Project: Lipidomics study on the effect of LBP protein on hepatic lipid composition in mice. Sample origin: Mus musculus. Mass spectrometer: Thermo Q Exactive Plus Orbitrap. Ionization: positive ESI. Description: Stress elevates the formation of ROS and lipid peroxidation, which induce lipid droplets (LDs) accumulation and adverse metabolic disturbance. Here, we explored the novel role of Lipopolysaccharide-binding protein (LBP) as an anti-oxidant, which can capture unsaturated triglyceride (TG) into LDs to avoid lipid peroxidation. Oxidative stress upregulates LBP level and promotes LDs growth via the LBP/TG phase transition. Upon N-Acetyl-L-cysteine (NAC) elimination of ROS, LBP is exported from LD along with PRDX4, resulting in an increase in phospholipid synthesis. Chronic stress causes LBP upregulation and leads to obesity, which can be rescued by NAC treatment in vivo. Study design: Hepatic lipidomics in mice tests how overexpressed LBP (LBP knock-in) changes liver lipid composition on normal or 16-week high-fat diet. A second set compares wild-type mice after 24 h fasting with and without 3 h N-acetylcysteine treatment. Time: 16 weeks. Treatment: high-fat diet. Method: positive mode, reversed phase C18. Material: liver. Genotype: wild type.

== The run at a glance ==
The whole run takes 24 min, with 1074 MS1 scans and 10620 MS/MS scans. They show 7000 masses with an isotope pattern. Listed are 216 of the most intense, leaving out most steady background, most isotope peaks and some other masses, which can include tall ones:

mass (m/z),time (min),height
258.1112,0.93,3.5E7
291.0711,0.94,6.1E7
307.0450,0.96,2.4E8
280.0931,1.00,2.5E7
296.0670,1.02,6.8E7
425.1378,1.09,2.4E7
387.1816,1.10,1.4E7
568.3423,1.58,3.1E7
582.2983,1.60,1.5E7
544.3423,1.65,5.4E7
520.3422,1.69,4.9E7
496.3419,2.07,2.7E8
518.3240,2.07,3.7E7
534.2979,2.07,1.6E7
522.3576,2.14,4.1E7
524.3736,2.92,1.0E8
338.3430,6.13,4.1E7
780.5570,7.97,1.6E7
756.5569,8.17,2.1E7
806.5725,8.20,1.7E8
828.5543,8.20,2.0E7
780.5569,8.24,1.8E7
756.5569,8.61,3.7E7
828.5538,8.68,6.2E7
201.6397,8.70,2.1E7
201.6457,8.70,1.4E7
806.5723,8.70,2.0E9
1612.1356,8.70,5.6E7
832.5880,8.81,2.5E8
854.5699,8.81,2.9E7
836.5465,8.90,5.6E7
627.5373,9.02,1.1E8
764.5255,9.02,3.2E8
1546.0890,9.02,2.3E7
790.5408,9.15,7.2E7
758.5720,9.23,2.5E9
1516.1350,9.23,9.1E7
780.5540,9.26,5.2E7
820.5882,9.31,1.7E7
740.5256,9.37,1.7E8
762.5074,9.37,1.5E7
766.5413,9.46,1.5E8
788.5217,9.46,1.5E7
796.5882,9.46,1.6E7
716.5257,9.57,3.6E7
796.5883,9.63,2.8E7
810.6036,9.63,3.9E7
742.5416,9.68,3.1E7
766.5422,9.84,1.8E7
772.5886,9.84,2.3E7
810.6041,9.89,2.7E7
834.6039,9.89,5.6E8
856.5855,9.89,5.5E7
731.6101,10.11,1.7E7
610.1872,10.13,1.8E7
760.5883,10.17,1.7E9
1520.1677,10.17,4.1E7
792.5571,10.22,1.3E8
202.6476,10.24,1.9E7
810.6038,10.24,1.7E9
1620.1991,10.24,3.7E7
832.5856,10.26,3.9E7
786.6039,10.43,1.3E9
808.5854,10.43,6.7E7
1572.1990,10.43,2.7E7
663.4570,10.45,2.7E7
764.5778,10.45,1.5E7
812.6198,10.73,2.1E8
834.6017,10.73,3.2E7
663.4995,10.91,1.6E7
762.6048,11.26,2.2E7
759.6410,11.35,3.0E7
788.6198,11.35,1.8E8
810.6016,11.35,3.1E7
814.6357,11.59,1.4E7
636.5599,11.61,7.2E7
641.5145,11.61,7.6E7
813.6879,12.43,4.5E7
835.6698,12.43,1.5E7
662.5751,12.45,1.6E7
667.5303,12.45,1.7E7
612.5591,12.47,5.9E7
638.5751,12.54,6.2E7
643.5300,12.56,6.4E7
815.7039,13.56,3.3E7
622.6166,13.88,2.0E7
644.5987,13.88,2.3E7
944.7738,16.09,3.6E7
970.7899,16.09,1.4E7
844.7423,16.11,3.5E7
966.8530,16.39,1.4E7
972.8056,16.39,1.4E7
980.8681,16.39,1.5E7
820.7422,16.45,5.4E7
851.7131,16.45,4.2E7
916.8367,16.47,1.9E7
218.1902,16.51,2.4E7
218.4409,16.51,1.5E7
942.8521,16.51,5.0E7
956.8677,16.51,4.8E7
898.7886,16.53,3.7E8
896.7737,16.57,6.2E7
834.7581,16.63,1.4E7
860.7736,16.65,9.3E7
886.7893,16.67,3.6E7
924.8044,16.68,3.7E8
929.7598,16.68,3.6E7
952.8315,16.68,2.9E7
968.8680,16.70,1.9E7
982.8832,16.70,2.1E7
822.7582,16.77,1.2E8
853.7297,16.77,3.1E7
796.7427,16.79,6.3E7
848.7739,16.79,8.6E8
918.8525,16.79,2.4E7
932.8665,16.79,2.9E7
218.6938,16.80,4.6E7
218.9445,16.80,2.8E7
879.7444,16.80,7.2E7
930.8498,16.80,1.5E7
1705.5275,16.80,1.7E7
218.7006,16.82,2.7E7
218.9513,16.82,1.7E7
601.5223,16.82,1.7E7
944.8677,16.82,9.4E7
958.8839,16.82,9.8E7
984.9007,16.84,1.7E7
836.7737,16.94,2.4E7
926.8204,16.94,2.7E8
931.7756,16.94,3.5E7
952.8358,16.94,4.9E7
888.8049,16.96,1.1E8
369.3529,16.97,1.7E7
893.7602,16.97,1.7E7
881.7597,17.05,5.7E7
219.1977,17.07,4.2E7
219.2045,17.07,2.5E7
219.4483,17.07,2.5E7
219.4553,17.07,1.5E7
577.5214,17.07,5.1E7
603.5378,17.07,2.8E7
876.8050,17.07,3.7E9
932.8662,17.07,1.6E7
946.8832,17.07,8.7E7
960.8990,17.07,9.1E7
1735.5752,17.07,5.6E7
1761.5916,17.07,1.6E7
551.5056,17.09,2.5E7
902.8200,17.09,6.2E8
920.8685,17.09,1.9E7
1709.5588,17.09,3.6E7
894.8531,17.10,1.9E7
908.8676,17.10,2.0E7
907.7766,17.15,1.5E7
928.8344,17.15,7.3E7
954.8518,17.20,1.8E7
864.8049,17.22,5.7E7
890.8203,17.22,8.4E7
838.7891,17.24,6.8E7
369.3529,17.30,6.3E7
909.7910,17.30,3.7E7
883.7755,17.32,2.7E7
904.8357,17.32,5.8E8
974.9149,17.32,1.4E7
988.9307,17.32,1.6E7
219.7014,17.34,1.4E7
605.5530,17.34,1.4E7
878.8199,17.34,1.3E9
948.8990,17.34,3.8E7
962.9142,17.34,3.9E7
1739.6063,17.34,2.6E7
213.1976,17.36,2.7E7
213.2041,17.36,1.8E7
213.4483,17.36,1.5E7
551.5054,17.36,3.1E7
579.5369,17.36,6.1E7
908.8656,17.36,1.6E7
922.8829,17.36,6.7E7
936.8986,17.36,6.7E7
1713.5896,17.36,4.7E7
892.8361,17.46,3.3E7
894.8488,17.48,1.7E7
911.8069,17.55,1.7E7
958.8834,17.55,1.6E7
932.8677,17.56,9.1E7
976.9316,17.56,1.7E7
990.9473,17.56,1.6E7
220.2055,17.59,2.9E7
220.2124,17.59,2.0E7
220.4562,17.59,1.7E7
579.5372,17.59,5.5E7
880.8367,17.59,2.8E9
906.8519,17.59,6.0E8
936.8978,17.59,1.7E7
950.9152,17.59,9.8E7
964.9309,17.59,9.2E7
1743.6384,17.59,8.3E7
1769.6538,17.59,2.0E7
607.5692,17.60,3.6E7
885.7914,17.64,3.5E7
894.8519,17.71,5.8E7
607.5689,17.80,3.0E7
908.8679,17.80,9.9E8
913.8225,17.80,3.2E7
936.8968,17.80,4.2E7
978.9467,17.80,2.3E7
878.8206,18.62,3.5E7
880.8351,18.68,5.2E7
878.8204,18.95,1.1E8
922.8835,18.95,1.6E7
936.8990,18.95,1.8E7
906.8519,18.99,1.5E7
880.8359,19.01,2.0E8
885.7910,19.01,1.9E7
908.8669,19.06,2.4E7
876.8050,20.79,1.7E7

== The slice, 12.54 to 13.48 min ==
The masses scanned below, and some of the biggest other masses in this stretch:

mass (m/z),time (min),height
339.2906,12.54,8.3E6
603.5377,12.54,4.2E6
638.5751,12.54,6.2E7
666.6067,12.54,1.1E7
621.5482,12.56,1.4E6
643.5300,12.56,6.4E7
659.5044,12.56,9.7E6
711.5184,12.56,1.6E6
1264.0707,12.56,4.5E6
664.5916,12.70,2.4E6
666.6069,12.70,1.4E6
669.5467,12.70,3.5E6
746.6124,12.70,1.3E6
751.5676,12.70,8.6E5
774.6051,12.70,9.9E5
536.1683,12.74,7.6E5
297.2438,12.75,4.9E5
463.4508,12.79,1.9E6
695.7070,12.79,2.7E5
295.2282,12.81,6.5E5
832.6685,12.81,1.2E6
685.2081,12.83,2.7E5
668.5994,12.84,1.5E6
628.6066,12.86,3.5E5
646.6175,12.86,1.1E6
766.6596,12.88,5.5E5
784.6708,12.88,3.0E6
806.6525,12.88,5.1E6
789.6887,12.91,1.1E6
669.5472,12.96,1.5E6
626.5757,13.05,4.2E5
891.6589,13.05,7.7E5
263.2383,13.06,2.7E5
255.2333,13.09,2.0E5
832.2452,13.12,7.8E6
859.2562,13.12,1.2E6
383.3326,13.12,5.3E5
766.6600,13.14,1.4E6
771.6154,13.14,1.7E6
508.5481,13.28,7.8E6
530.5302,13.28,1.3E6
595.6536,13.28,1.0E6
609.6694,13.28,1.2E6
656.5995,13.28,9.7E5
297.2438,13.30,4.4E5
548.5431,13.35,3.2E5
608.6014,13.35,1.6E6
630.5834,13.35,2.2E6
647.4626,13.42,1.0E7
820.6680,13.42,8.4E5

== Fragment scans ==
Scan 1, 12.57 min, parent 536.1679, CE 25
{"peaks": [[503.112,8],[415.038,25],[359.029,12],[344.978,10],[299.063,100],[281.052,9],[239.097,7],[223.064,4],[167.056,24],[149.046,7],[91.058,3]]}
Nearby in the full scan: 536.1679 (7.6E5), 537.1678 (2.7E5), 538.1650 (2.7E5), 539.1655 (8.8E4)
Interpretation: Reads as siloxane background ion.

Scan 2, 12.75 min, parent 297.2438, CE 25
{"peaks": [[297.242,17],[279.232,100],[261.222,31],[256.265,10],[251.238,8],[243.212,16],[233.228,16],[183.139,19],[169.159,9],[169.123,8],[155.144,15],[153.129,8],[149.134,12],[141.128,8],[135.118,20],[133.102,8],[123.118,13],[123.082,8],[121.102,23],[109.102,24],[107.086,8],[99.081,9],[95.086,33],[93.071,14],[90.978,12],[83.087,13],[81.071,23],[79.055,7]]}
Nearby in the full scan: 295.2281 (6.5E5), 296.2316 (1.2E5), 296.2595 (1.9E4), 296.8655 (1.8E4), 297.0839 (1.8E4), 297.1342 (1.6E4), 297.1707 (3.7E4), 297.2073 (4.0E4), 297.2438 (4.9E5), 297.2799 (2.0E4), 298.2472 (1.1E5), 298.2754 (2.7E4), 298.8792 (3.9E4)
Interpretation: The ion is C18H33O3+.

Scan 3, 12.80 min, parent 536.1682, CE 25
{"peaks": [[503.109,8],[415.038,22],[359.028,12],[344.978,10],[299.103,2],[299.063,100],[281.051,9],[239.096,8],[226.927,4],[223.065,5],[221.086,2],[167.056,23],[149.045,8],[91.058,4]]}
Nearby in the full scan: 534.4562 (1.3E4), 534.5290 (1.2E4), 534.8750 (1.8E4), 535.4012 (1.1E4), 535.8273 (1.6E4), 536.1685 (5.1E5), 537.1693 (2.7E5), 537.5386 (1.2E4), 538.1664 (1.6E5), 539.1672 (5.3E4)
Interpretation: Reads as siloxane background ion.

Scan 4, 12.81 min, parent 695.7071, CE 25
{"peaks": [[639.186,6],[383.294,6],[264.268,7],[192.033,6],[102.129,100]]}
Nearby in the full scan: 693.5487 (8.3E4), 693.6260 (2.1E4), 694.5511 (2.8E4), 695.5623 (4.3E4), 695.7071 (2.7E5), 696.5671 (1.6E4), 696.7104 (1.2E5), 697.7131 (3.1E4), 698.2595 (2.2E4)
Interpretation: Tentative formulas, best first: C44H91N2O3+, score 0.19. Low-mass fragments fit 102.129 C6H16N+.

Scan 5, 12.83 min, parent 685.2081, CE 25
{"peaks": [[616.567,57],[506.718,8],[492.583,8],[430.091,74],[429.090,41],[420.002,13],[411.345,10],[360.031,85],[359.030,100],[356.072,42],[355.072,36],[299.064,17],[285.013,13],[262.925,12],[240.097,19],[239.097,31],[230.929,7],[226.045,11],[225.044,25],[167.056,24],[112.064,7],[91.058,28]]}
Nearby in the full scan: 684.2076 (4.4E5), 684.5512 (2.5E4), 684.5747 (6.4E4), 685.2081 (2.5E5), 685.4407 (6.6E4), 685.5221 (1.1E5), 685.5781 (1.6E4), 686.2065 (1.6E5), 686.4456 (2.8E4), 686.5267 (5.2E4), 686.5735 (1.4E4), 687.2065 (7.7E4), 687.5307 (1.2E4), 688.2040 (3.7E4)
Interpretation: Reads as siloxane background ion.

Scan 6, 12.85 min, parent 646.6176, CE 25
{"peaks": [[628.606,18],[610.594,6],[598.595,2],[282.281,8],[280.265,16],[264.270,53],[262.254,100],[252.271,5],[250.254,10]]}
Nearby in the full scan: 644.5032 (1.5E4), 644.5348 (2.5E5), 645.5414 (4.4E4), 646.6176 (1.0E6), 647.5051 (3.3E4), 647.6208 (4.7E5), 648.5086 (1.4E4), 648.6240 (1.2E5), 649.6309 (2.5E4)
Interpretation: Fragments are those of a ceramide. Mass fits Cer 42:3;O2, C42H79NO3, as [M+H]+.

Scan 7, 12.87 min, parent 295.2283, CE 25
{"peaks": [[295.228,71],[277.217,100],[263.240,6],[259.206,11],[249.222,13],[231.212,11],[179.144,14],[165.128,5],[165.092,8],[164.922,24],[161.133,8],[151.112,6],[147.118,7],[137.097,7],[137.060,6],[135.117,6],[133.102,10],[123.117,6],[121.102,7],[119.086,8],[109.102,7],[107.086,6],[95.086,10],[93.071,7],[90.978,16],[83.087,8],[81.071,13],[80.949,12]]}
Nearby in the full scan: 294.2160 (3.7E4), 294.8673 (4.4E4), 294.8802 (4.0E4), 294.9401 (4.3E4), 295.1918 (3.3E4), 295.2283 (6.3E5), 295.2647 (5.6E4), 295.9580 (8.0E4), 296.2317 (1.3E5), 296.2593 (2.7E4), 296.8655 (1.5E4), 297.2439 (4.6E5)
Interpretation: The ion is C18H31O3+.

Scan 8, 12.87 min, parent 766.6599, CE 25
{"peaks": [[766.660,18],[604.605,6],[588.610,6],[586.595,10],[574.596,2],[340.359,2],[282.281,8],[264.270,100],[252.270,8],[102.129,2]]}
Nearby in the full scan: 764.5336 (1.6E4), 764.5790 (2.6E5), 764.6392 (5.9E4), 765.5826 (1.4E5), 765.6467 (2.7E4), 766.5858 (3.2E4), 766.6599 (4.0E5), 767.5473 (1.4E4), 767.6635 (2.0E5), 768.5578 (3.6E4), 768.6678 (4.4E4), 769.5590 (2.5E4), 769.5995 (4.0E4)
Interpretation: The ion is C46H88NO7+.

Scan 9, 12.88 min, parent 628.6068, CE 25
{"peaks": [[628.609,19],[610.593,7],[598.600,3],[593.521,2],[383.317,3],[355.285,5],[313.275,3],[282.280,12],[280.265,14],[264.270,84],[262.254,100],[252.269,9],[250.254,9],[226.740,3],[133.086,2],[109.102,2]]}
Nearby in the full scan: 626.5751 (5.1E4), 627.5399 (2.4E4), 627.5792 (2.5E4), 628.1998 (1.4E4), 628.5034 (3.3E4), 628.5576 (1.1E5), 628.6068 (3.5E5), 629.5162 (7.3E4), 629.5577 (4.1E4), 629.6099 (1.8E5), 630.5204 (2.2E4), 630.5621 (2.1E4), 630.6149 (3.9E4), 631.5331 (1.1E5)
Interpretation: Comes out with scan 6, and the two masses fit one molecule, C42H79NO3, as [M+H]+ there and [M+H-H2O]+ here. So this ion is probably C42H78NO2+.

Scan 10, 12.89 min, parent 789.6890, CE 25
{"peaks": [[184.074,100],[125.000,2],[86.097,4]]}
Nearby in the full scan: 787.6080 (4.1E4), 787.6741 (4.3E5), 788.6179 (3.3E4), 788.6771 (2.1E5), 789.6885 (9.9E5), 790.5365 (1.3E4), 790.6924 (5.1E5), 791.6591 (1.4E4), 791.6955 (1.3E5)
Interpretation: Likely formula C45H93N2O6P ([M+H]+, ion C45H94N2O6P+). Class: Sphingolipids.

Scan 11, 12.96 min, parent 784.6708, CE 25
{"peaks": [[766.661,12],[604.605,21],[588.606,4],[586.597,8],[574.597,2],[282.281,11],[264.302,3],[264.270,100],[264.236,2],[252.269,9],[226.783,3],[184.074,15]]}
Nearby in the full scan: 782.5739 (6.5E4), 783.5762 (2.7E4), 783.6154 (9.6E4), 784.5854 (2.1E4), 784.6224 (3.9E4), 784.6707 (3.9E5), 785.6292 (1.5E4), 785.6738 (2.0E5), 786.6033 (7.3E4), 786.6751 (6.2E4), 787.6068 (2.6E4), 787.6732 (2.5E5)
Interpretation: Fragments are those of a hexosylceramide. Mass fits HexCer 18:1;O2/22:0, C46H89NO8, as [M+H]+. Double-bond positions are not determined.

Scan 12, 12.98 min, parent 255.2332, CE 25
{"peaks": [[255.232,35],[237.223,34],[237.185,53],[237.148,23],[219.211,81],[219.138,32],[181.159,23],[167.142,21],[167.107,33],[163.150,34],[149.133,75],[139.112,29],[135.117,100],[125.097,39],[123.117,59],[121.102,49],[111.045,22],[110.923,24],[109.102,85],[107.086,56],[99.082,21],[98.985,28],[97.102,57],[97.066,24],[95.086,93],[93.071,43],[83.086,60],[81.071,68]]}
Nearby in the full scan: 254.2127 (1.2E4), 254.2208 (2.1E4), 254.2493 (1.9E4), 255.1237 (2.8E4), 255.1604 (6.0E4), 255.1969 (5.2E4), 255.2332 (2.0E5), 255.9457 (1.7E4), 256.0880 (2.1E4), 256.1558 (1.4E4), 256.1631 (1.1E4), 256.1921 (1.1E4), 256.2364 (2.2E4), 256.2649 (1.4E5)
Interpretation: The ion is C16H31O2+.

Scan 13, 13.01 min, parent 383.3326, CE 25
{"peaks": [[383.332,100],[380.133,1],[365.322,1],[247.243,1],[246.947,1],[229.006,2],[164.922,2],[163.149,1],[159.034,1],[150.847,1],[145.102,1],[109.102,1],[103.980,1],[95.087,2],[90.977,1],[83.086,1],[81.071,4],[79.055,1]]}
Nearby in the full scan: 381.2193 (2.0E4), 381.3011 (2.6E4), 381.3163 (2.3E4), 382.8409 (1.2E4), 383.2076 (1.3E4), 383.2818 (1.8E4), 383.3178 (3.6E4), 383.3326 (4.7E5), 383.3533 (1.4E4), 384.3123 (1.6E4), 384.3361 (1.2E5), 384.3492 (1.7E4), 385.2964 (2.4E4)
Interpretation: The ion is C27H43O+. Class: Steroids and steroid derivatives.
Chance of each structure:
- 3,5-cholestadien-7-one, CC(C)CCCC(C)C1CCC2C3C(=O)C=C4C=CCCC4(C)C3CCC12C as [M+H]+ (0.20)
- CC(C)CCCC(C)C1CCC2C3=CC=C4CC(=O)CCC4(C)C3CCC21C as [M+H]+ (0.12)
- 7-Oxocholesterol, CC(C)CCCC(C)C1CCC2C3C(=O)C=C4CC(O)CCC4(C)C3CCC12C as [M+H-H2O]+ (0.06)
- CC(C)CCCC(C)C1CCC2C3C(C=O)=C4C=CCCC4(C)C3CCC12C as [M+H]+ (0.05)
- CC(C)CCCC(C)C1CCC2C3CC(=O)C4=CC=CCC4(C)C3CCC12C as [M+H]+ (0.03)
- not listed (0.54)

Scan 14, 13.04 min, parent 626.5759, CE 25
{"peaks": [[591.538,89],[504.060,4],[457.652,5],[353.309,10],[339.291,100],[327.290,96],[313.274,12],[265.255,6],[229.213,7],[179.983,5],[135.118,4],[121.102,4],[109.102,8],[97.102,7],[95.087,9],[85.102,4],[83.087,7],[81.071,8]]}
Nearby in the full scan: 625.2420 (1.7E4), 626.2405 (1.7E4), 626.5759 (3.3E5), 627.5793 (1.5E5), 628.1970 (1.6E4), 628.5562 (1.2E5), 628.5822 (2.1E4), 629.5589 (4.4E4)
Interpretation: DG 17:0_18:1, C38H72O5, [M+NH4]+; diacylglycerol by its class-specific fragments. Double-bond positions are not determined.

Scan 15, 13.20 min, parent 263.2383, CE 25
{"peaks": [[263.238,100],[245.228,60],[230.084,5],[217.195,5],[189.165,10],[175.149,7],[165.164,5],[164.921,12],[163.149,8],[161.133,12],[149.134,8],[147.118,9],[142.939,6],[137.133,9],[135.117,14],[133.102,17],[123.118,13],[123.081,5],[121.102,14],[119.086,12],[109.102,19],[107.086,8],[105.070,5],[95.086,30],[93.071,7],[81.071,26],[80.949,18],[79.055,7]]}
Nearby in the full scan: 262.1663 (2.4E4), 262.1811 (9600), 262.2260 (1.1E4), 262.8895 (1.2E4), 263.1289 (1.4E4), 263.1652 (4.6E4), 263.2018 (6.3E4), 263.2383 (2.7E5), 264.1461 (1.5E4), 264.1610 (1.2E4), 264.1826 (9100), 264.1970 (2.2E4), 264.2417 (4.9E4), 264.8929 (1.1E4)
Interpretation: The ion is C18H31O+. Class: Fatty Acyls.

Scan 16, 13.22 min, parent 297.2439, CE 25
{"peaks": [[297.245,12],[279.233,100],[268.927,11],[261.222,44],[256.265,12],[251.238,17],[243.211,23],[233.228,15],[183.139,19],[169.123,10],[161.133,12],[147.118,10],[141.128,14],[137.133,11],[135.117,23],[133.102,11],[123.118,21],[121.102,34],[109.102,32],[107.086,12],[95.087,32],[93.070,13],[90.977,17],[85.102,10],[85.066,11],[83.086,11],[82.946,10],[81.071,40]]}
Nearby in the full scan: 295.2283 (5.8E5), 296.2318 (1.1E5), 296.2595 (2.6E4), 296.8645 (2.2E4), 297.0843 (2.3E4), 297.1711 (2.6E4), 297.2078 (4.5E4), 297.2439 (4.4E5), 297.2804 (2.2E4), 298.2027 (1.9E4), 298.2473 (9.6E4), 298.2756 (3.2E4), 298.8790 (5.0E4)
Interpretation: The ion is C18H33O3+.

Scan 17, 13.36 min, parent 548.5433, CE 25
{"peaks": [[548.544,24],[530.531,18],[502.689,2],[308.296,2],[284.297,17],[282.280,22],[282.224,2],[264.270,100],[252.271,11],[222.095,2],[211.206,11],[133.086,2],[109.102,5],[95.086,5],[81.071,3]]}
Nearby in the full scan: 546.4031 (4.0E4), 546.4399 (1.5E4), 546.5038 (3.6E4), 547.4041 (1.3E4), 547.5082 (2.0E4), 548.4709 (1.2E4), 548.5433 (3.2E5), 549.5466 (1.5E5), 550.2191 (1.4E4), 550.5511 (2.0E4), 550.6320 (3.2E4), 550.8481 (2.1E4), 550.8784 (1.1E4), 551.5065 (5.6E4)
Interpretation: Lipid: Cer 18:1;O2/18:0 (C36H71NO3, [M+H-H2O]+).

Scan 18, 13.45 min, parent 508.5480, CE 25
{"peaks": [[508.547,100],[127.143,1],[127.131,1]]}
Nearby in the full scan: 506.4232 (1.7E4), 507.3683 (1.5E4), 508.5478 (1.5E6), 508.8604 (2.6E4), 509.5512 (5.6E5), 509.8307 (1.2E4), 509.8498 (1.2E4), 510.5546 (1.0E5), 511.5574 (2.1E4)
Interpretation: The ion is C34H70NO+. This scan alone may not settle the call.

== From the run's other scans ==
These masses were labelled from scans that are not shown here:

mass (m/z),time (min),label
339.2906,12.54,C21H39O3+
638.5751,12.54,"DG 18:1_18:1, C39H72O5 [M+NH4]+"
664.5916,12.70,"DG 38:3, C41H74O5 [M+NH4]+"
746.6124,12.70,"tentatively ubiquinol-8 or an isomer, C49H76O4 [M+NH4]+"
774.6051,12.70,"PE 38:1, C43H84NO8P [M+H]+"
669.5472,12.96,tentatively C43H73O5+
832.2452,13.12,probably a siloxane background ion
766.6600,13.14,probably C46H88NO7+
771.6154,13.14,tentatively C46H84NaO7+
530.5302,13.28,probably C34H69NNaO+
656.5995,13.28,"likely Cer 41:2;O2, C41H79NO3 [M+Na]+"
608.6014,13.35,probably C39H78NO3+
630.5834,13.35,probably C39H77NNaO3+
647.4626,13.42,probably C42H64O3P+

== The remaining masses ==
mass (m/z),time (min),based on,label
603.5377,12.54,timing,probably [M+H-H2O]+ of the molecule that gives 638.5751 (DG 18:1_18:1)
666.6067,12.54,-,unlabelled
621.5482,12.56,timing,probably [M+H]+ of the molecule that gives 638.5751 (DG 18:1_18:1)
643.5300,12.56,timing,probably [M+Na]+ of the molecule that gives 638.5751 (DG 18:1_18:1)
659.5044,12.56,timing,probably [M+K]+ of the molecule that gives 638.5751 (DG 18:1_18:1)
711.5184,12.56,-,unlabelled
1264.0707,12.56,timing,probably [2M+Na]+ of the molecule that gives 638.5751 (DG 18:1_18:1)
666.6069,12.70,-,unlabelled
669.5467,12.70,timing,probably [M+Na]+ of the molecule that gives 664.5916 (DG 38:3)
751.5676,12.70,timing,probably [M+Na]+ of the molecule that gives 746.6124 (tentatively ubiquinol-8 or an isomer)
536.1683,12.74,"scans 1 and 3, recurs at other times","probably a siloxane background ion (perhaps background, or a peak's tail)"
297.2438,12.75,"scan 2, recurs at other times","C18H33O3+ (perhaps background, or a peak's tail)"
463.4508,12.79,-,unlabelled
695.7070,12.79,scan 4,unlabelled
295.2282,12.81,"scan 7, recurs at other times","probably C18H31O3+ (perhaps background, or a peak's tail)"
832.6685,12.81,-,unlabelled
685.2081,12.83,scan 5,probably a siloxane background ion
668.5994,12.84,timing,probably [M+Na]+ of the molecule that gives 646.6175 (Cer 42:3;O2)
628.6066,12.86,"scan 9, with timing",probably [M+H-H2O]+ of the molecule that gives 646.6175 (Cer 42:3;O2)
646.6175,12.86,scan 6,"Cer 42:3;O2, C42H79NO3 [M+H]+"
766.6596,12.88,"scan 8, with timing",probably [M+H-H2O]+ of the molecule that gives 784.6708 (HexCer 18:1;O2/22:0)
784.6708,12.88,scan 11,"HexCer 18:1;O2/22:0, C46H89NO8 [M+H]+"
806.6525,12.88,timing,probably [M+Na]+ of the molecule that gives 784.6708 (HexCer 18:1;O2/22:0)
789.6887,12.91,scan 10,probably C45H93N2O6P [M+H]+
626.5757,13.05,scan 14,"DG 17:0_18:1, C38H72O5 [M+NH4]+"
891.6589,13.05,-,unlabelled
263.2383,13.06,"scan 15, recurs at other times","C18H31O+ (perhaps background, or a peak's tail)"
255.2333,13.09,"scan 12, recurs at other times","C16H31O2+ (perhaps background, or a peak's tail)"
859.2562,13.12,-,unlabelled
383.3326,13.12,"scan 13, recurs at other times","C27H43O+ (perhaps background, or a peak's tail)"
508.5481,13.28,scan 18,probably C34H70NO+
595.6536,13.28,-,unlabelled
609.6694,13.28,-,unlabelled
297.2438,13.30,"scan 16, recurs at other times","C18H33O3+ (perhaps background, or a peak's tail)"
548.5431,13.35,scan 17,"Cer 18:1;O2/18:0, C36H71NO3 [M+H-H2O]+"
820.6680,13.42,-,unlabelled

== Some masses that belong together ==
- At 12.54 min, 6 masses probably come from one molecule, DG 18:1_18:1 (C39H72O5): 638.5751 [M+NH4]+, 621.5482 [M+H]+, 643.5300 [M+Na]+, 659.5044 [M+K]+, 603.5377 [M+H-H2O]+ and 1264.0707 [2M+Na]+.
- At 12.70 min, 2 masses probably come from one molecule, DG 38:3 (C41H74O5): 664.5916 [M+NH4]+ and 669.5467 [M+Na]+.
- At 12.70 min, 2 masses probably come from one molecule, tentatively ubiquinol-8 or an isomer (C49H76O4): 746.6124 [M+NH4]+ and 751.5676 [M+Na]+.
- At 12.86 min, 3 masses probably come from one molecule, Cer 42:3;O2 (C42H79NO3): 646.6175 [M+H]+, 668.5994 [M+Na]+ and 628.6066 [M+H-H2O]+.
- At 12.88 min, 3 masses probably come from one molecule, HexCer 18:1;O2/22:0 (C46H89NO8): 784.6708 [M+H]+, 806.6525 [M+Na]+ and 766.6596 [M+H-H2O]+.